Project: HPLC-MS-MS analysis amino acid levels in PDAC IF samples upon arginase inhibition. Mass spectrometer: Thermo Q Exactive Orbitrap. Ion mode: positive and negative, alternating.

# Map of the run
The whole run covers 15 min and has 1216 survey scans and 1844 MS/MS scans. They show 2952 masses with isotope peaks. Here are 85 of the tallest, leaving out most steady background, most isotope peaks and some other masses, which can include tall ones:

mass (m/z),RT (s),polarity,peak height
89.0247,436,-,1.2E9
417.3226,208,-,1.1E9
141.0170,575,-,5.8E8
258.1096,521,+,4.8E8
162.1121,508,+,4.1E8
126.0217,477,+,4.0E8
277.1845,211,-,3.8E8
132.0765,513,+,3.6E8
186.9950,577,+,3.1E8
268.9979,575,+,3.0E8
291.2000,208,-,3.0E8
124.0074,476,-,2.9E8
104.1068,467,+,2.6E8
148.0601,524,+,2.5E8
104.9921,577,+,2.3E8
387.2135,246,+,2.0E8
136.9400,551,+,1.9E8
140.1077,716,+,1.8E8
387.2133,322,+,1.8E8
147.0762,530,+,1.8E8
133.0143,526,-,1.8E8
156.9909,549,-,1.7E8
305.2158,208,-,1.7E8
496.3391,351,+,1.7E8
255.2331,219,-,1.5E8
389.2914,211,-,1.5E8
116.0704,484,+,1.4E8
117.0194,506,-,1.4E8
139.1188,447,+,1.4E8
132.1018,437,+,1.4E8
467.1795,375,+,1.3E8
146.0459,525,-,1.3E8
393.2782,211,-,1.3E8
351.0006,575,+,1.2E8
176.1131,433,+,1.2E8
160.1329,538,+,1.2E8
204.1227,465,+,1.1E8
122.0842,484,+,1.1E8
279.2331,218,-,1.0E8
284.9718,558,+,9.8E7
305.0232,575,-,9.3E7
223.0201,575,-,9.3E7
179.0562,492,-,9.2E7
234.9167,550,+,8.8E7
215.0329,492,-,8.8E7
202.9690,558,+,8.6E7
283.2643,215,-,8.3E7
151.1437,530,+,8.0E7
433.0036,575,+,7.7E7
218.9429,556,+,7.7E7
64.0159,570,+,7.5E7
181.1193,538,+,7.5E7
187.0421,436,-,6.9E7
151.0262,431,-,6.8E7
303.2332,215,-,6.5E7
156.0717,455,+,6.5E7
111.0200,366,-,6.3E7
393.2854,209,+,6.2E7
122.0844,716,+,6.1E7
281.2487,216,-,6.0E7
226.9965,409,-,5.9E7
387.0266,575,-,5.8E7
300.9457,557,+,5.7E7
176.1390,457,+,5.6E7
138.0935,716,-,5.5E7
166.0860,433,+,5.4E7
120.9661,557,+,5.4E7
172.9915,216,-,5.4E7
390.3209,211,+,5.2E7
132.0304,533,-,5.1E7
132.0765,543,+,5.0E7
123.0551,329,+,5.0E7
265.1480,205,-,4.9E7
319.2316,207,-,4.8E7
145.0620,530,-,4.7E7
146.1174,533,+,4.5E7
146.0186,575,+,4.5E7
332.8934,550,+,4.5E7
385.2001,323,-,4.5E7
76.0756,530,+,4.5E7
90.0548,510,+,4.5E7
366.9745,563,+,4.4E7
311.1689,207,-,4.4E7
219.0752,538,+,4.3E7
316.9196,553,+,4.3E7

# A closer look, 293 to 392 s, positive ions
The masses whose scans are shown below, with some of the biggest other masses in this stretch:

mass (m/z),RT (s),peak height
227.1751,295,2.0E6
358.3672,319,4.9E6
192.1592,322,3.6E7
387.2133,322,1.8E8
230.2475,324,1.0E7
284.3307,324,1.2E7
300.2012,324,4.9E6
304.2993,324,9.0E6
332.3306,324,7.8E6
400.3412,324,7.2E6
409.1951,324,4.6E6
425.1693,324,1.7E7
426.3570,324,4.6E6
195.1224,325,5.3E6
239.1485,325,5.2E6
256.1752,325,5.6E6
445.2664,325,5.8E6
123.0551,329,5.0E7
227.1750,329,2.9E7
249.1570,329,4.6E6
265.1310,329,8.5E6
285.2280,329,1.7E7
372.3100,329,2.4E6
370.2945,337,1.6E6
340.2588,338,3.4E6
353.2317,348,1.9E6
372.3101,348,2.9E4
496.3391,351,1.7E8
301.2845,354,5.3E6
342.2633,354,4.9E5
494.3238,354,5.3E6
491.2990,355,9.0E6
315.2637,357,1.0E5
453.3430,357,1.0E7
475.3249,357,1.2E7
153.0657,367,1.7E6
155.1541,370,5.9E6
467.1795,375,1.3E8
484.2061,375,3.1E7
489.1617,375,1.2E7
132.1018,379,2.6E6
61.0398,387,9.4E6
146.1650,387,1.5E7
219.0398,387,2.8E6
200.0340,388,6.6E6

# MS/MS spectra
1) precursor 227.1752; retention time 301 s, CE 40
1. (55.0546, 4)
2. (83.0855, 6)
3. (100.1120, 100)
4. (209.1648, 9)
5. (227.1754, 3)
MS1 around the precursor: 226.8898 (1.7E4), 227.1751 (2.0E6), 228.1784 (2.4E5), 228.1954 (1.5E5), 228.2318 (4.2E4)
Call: Ion formula C12H23N2O2+; adduct and structure open. Estimated probability 1.00.
Peak formulas, by exact mass:
- 55.0546 C4H7+
- 83.0855 C6H11+
- 100.1120 C6H14N+
- 209.1648 C12H21N2O+
- 227.1754 precursor

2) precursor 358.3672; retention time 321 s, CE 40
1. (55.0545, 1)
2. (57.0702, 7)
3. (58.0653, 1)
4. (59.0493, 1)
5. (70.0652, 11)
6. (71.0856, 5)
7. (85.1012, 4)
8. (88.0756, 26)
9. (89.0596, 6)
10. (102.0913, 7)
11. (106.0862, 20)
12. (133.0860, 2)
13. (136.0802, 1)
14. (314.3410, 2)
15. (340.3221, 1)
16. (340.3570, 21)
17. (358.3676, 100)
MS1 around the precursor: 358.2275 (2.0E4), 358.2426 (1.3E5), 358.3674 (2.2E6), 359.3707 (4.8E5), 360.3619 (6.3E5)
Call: Ion formula C22H48NO2+; adduct and structure open. Estimated probability 1.00.
Peak formulas, by exact mass:
- 57.0702 C4H9+
- 71.0856 C5H11+
- 85.1012 C6H13+
- 314.3410 C20H44NO+
- 340.3570 C22H46NO+
- 358.3676 precursor

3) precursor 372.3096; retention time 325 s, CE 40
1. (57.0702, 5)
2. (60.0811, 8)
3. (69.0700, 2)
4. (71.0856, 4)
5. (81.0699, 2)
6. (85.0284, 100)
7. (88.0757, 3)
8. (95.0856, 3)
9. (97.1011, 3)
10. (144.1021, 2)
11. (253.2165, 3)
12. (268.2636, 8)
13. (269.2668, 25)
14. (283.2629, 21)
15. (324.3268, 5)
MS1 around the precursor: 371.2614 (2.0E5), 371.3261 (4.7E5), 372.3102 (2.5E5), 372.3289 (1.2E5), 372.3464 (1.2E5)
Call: C21H42NO4, [M]+: CAR 14:0 or an isomer (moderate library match). The spectrum gives chain length, not branching or attachment site. Belongs to acylcarnitine.
Peak formulas, by exact mass:
- 57.0702 C4H9+
- 60.0811 C3H10N+
- 69.0700 C5H9+
- 71.0856 C5H11+
- 81.0699 C6H9+
- 85.0284 C4H5O2+
- 95.0856 C7H11+
- 144.1021 C7H14NO2+

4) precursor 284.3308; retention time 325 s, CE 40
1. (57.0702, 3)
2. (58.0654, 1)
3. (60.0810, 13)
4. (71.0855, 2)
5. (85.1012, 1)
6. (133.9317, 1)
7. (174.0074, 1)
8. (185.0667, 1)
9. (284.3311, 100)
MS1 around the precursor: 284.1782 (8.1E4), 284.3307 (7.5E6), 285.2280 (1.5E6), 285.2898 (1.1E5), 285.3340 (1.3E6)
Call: C19H42N+; most likely C19H42N as [M]+. No structure assigned. Estimated probability 1.00. Class: Organonitrogen compounds.
Chance of each structure for C19H42N [M]+:
- cetrimonium, CCCCCCCCCCCCCCCC[N+](C)(C)C: 0.18
- something else: 0.82
Peak formulas, by exact mass:
- 57.0702 C4H9+
- 58.0654 C3H8N+
- 60.0810 C3H10N+
- 71.0855 C5H11+
- 85.1012 C6H13+
- 284.3311 precursor

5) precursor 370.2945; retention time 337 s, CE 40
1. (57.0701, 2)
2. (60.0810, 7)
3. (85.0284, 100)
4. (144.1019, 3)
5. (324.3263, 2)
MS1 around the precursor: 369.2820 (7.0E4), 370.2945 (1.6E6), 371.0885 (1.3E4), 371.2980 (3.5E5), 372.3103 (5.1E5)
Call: Ion formula C21H40NO4+; adduct and structure open. Estimated probability 1.00. Class: Fatty Acyls.
Peak formulas, by exact mass:
- 60.0810 C3H10N+
- 85.0284 C4H5O2+

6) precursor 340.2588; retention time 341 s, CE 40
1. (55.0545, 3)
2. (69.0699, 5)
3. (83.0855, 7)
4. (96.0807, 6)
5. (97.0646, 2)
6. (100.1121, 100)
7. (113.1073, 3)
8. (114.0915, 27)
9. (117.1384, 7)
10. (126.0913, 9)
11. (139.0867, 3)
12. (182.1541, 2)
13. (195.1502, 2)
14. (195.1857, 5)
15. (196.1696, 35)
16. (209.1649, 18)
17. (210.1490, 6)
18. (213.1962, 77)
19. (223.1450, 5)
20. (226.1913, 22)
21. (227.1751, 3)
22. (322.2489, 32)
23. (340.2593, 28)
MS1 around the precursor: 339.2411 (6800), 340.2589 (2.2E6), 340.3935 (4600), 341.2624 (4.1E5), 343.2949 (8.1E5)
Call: C18H34N3O3+; most likely C18H33N3O3 as [M+H]+. No structure assigned. Estimated probability 0.90.
Chance of each structure for C18H33N3O3 [M+H]+:
- O=C1CCCCCNC(=O)CCCCC(=O)NCCCCCCN1 (in silico): 0.17
- O=C1CCCCCNC(=O)CCCCCNC(=O)CCCCCN1: 0.12
- something else: 0.71
Peak formulas, by exact mass:
- 69.0699 C5H9+
- 83.0855 C6H11+
- 96.0807 C6H10N+
- 100.1121 C6H14N+
- 114.0915 C6H12NO+
- 117.1384 C6H17N2+
- 126.0913 C7H12NO+
- 195.1857 C12H23N2+
- 196.1696 C12H22NO+
- 209.1649 C12H21N2O+
- 210.1490 C12H20NO2+
- 213.1962 C12H25N2O+
- 223.1450 C12H19N2O2+
- 226.1913 C12H24N3O+
- 322.2489 C18H32N3O2+
- 340.2593 precursor

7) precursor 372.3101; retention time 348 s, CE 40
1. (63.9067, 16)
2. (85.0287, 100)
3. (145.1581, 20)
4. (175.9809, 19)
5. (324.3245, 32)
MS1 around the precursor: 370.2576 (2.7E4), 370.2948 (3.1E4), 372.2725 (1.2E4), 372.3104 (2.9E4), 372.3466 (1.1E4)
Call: Ion formula C21H42NO4+; adduct and structure open. Estimated probability 0.96.
Peak formulas, by exact mass:
- 85.0287 C4H5O2+
- 145.1581 C9H21O+

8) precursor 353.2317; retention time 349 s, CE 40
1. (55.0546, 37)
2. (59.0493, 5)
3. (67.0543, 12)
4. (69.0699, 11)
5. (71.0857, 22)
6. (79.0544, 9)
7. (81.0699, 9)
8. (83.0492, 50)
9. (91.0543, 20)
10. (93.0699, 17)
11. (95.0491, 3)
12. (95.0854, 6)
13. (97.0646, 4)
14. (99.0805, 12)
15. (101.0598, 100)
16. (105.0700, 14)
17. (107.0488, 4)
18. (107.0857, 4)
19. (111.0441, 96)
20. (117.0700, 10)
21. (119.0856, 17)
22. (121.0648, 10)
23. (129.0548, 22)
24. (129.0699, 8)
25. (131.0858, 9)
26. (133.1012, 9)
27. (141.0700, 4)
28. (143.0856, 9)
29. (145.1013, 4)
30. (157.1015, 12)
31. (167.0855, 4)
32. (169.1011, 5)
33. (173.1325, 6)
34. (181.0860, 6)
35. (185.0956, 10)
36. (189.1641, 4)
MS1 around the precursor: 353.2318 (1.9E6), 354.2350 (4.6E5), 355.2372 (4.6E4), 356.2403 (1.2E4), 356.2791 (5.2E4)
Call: Ion formula C20H33O5+; adduct and structure open. Estimated probability 1.00.
Peak formulas, by exact mass:
- 55.0546 C4H7+
- 59.0493 C3H7O+
- 67.0543 C5H7+
- 69.0699 C5H9+
- 71.0857 C5H11+
- 79.0544 C6H7+
- 81.0699 C6H9+
- 83.0492 C5H7O+
- 91.0543 C7H7+
- 93.0699 C7H9+
- 95.0854 C7H11+
- 99.0805 C6H11O+
- 101.0598 C5H9O2+
- 105.0700 C8H9+
- 107.0857 C8H11+
- 111.0441 C6H7O2+
- 117.0700 C9H9+
- 119.0856 C9H11+
- 121.0648 C8H9O+
- 129.0548 C6H9O3+
- 129.0699 C10H9+
- 131.0858 C10H11+
- 133.1012 C10H13+
- 141.0700 C11H9+
- 143.0856 C11H11+
- 145.1013 C11H13+
- 157.1015 C12H13+
- 167.0855 C13H11+
- 169.1011 C13H13+
- 173.1325 C13H17+
- 181.0860 C10H13O3+
- 185.0956 C13H13O+

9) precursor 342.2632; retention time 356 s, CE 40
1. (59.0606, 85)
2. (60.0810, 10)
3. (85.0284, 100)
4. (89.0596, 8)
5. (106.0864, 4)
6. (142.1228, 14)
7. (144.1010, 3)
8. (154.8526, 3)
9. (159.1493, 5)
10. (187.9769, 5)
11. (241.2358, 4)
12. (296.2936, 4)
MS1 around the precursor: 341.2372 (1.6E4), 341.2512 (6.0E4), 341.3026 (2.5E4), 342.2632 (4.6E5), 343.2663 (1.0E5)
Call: Ion formula C19H36NO4+; adduct and structure open. Estimated probability 1.00. Class: Fatty Acyls.
Peak formulas, by exact mass:
- 60.0810 C3H10N+
- 85.0284 C4H5O2+
- 142.1228 C8H16NO+

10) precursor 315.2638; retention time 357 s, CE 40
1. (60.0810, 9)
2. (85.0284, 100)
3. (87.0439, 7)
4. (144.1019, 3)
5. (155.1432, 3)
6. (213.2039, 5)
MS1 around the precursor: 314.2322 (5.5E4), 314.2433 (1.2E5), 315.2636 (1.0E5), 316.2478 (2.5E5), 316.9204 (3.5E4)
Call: Tentative composition C17H35N2O3+. This spectrum alone may not be enough to confirm it. Estimated probability 0.68.
Chance of each structure for C17H34N2O3 [M+H]+:
- Ornithine-C12:0, CCCCCCCCCCCC(=O)NC(CCCN)C(=O)O: 0.51
- something else: 0.49
Peak formulas, by exact mass:
- 60.0810 C3H10N+
- 85.0284 C4H5O2+
- 87.0439 C4H7O2+

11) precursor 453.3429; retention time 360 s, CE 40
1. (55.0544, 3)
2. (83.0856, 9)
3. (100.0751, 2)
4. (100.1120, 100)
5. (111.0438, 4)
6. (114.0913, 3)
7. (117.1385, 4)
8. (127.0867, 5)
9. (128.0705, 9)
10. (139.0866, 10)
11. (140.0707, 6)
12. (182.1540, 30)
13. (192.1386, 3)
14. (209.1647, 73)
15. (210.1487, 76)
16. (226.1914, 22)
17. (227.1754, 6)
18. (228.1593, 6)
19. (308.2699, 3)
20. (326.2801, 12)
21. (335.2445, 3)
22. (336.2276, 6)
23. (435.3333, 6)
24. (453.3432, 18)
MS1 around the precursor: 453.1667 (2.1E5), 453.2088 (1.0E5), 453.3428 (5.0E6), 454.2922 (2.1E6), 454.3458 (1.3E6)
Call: Ion formula C24H45N4O4+; adduct and structure open. Estimated probability 0.99. Class: Lactams.
Peak formulas, by exact mass:
- 83.0856 C6H11+
- 100.1120 C6H14N+
- 111.0438 C6H7O2+
- 127.0867 C6H11N2O+
- 128.0705 C6H10NO2+
- 139.0866 C7H11N2O+
- 140.0707 C7H10NO2+
- 182.1540 C11H20NO+
- 209.1647 C12H21N2O+
- 210.1487 C12H20NO2+
- 226.1914 C12H24N3O+
- 227.1754 C12H23N2O2+
- 228.1593 C12H22NO3+
- 326.2801 C18H36N3O2+
- 336.2276 C18H30N3O3+
- 435.3333 C24H43N4O3+
- 453.3432 precursor

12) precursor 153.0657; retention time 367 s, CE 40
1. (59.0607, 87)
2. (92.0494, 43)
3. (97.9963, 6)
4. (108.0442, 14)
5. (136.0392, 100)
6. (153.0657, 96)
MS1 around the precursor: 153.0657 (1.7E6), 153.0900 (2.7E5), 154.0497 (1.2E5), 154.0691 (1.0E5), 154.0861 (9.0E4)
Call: [M+H]+ of C7H8N2O2, probably N1-Methyl-4-pyridone-3-carboxamide, Cn1ccc(=O)c(C(N)=O)c1. Estimated probability 0.77.
Chance of each structure for C7H8N2O2 [M+H]+:
- N1-Methyl-4-pyridone-3-carboxamide, Cn1ccc(=O)c(C(N)=O)c1: 0.77
- something else: 0.23
Peak formulas, by exact mass:
- 92.0494 C6H6N+
- 108.0442 C6H6NO+
- 136.0392 C7H6NO2+
- 153.0657 precursor

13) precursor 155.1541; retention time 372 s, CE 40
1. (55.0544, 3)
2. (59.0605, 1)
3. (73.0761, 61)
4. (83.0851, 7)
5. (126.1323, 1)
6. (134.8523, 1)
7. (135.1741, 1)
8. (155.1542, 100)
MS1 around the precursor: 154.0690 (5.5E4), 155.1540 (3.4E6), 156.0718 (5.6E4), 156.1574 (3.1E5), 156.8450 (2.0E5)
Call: C9H19N2+; most likely C9H18N2 as [M+H]+. No structure assigned. Estimated probability 0.86. Class: Organonitrogen compounds.
Chance of each structure for C9H18N2 [M+H]+:
- N'-cyclohexyl-N,N-dimethylmethanimidamide, CN(C)C=NC1CCCCC1: 0.06
- N'-cyclohexylpropanimidamide, CCC(N)=NC1CCCCC1: 0.04
- N-cyclohexyl-N,N'-dimethylmethanimidamide, CN=CN(C)C1CCCCC1: 0.03
- something else: 0.87
Peak formulas, by exact mass:
- 55.0544 C4H7+
- 73.0761 C3H9N2+
- 83.0851 C6H11+
- 155.1542 precursor

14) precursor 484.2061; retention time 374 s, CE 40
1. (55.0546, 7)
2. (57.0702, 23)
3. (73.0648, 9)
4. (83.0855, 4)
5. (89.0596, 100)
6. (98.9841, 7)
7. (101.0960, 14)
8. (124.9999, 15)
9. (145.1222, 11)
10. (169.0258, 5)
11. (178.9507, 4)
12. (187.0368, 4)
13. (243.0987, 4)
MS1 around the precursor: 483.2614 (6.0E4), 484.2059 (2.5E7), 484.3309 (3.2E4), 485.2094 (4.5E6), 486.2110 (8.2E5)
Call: C16H40NO11P2+; most likely C16H36O11P2 as [M+NH4]+. No structure assigned. Estimated probability 0.93. Class: Organic phosphoric acids and derivatives.
Chance of each structure for C16H36O11P2 [M+NH4]+:
- CCCCOCCOCCOP(=O)(O)OP(=O)(O)OCCOCCOCCCC (in silico): 0.21
- something else: 0.79
Peak formulas, by exact mass:
- 55.0546 C4H7+
- 57.0702 C4H9+
- 73.0648 C4H9O+
- 89.0596 C4H9O2+
- 98.9841 H4O4P+
- 101.0960 C6H13O+
- 124.9999 C2H6O4P+
- 145.1222 C8H17O2+
- 169.0258 C4H10O5P+

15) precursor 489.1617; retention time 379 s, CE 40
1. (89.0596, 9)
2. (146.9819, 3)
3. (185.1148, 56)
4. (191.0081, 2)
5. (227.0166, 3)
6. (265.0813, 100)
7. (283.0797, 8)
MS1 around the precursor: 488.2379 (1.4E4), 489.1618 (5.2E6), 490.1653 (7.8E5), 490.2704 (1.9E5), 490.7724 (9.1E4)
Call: Appears at about the same time as scan 14, and the two masses fit one molecule, C16H36O11P2, as [M+NH4]+ there and [M+Na]+ here. So this ion is probably C16H36NaO11P2+.
Chance of each structure for C16H36O11P2 [M+Na]+:
- CCCCOCCOCCOP(=O)(O)OP(=O)(O)OCCOCCOCCCC (in silico): 0.21
- something else: 0.79
Peak formulas, by exact mass:
- 89.0596 C4H9O2+
- 185.1148 C8H18NaO3+
- 265.0813 C8H19NaO6P+

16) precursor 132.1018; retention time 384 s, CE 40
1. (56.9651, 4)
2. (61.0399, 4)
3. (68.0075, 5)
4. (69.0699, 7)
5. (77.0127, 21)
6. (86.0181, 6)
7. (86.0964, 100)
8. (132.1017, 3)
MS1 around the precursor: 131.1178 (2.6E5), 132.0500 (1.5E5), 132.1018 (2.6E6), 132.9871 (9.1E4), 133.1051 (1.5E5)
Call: C6H14NO2+; most likely C6H13NO2 as [M+H]+. No structure assigned. Estimated probability 0.91. Class: Carboxylic acids and derivatives.
Chance of each structure for C6H13NO2 [M+H]+:
- Leucine, CC(C)CC(N)C(=O)O: 0.46
- Isoleucine, CCC(C)C(N)C(=O)O: 0.08
- Norleucine, CCCCC(N)C(=O)O: 0.03
- something else: 0.43
Peak formulas, by exact mass:
- 69.0699 C5H9+
- 86.0964 C5H12N+
- 132.1017 precursor

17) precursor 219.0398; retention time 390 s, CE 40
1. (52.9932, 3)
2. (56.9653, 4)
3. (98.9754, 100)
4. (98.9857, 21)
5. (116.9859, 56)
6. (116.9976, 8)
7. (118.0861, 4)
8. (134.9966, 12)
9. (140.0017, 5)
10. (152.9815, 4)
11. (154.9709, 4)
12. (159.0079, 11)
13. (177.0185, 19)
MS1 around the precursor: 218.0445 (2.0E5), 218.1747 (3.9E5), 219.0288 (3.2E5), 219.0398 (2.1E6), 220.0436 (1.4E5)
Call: Reads as calcium adduct ion (CaC4H11N4O4+). Estimated probability 0.51.

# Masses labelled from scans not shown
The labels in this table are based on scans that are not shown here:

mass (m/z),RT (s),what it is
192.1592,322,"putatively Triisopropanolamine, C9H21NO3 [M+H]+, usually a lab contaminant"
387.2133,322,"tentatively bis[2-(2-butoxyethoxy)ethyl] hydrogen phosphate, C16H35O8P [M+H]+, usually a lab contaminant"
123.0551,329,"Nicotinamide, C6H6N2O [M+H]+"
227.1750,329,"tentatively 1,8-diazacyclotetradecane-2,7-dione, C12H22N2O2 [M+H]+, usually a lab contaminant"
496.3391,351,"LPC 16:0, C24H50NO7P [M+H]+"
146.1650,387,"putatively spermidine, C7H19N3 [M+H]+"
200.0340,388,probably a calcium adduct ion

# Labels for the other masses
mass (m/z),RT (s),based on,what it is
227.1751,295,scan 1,C12H23N2O2+
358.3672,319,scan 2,C22H48NO2+
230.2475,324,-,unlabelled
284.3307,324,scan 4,probably C19H42N [M]+
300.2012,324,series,"probably an ethoxylated polymer, in a series with steps of C2H4O"
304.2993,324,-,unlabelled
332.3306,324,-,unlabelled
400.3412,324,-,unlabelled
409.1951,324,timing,"probably [M+Na]+ of the molecule that gives 387.2133 (C16H35O8P), usually a lab contaminant"
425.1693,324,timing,"probably [M+K]+ of the molecule that gives 387.2133 (C16H35O8P), usually a lab contaminant"
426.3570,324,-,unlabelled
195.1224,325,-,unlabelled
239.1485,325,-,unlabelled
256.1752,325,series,"probably an ethoxylated polymer, in a series with steps of C2H4O"
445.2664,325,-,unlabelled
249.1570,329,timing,"probably [M+Na]+ of the molecule that gives 227.1750 (tentatively 1,8-diazacyclotetradecane-2,7-dione), usually a lab contaminant"
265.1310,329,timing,"probably [M+K]+ of the molecule that gives 227.1750 (tentatively 1,8-diazacyclotetradecane-2,7-dione), usually a lab contaminant"
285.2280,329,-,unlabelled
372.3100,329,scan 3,"tentatively CAR 14:0 or an isomer, C21H42NO4 [M]+"
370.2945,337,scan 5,C21H40NO4+
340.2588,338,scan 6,probably C18H33N3O3 [M+H]+
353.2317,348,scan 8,C20H33O5+
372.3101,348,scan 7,C21H42NO4+
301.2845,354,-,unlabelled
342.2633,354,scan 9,C19H36NO4+
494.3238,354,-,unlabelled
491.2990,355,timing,probably [M+K]+ of the molecule that gives 453.3430 (C24H44N4O4)
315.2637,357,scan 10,tentatively C17H35N2O3+
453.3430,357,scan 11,"C24H45N4O4+, which with 475.3249 and 491.2990 fits [M+H]+ of C24H44N4O4"
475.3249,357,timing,probably [M+Na]+ of the molecule that gives 453.3430 (C24H44N4O4)
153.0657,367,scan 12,"likely N1-Methyl-4-pyridone-3-carboxamide, C7H8N2O2 [M+H]+"
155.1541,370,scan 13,probably C9H18N2 [M+H]+
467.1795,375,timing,probably [M+H]+ of the molecule that gives 484.2061 (C16H36O11P2)
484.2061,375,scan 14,probably C16H36O11P2 [M+NH4]+
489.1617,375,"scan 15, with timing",probably [M+Na]+ of the molecule that gives 484.2061 (C16H36O11P2)
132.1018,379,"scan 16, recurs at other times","probably C6H13NO2 [M+H]+ (perhaps background, or a peak's tail)"
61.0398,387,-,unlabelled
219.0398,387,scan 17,probably a calcium adduct ion

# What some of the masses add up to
- At 322 s, 3 masses probably come from one molecule, tentatively bis[2-(2-butoxyethoxy)ethyl] hydrogen phosphate (C16H35O8P), usually a lab contaminant: 387.2133 [M+H]+, 409.1951 [M+Na]+ and 425.1693 [M+K]+.
- At 329 s, 3 masses probably come from one molecule, tentatively 1,8-diazacyclotetradecane-2,7-dione (C12H22N2O2), usually a lab contaminant: 227.1750 [M+H]+, 249.1570 [M+Na]+ and 265.1310 [M+K]+.
- At 357 s, 3 masses probably come from one molecule, C24H44N4O4: 453.3430 [M+H]+, 475.3249 [M+Na]+ and 491.2990 [M+K]+.
- At 375 s, 3 masses probably come from one molecule, C16H36O11P2: 484.2061 [M+NH4]+, 467.1795 [M+H]+ and 489.1617 [M+Na]+.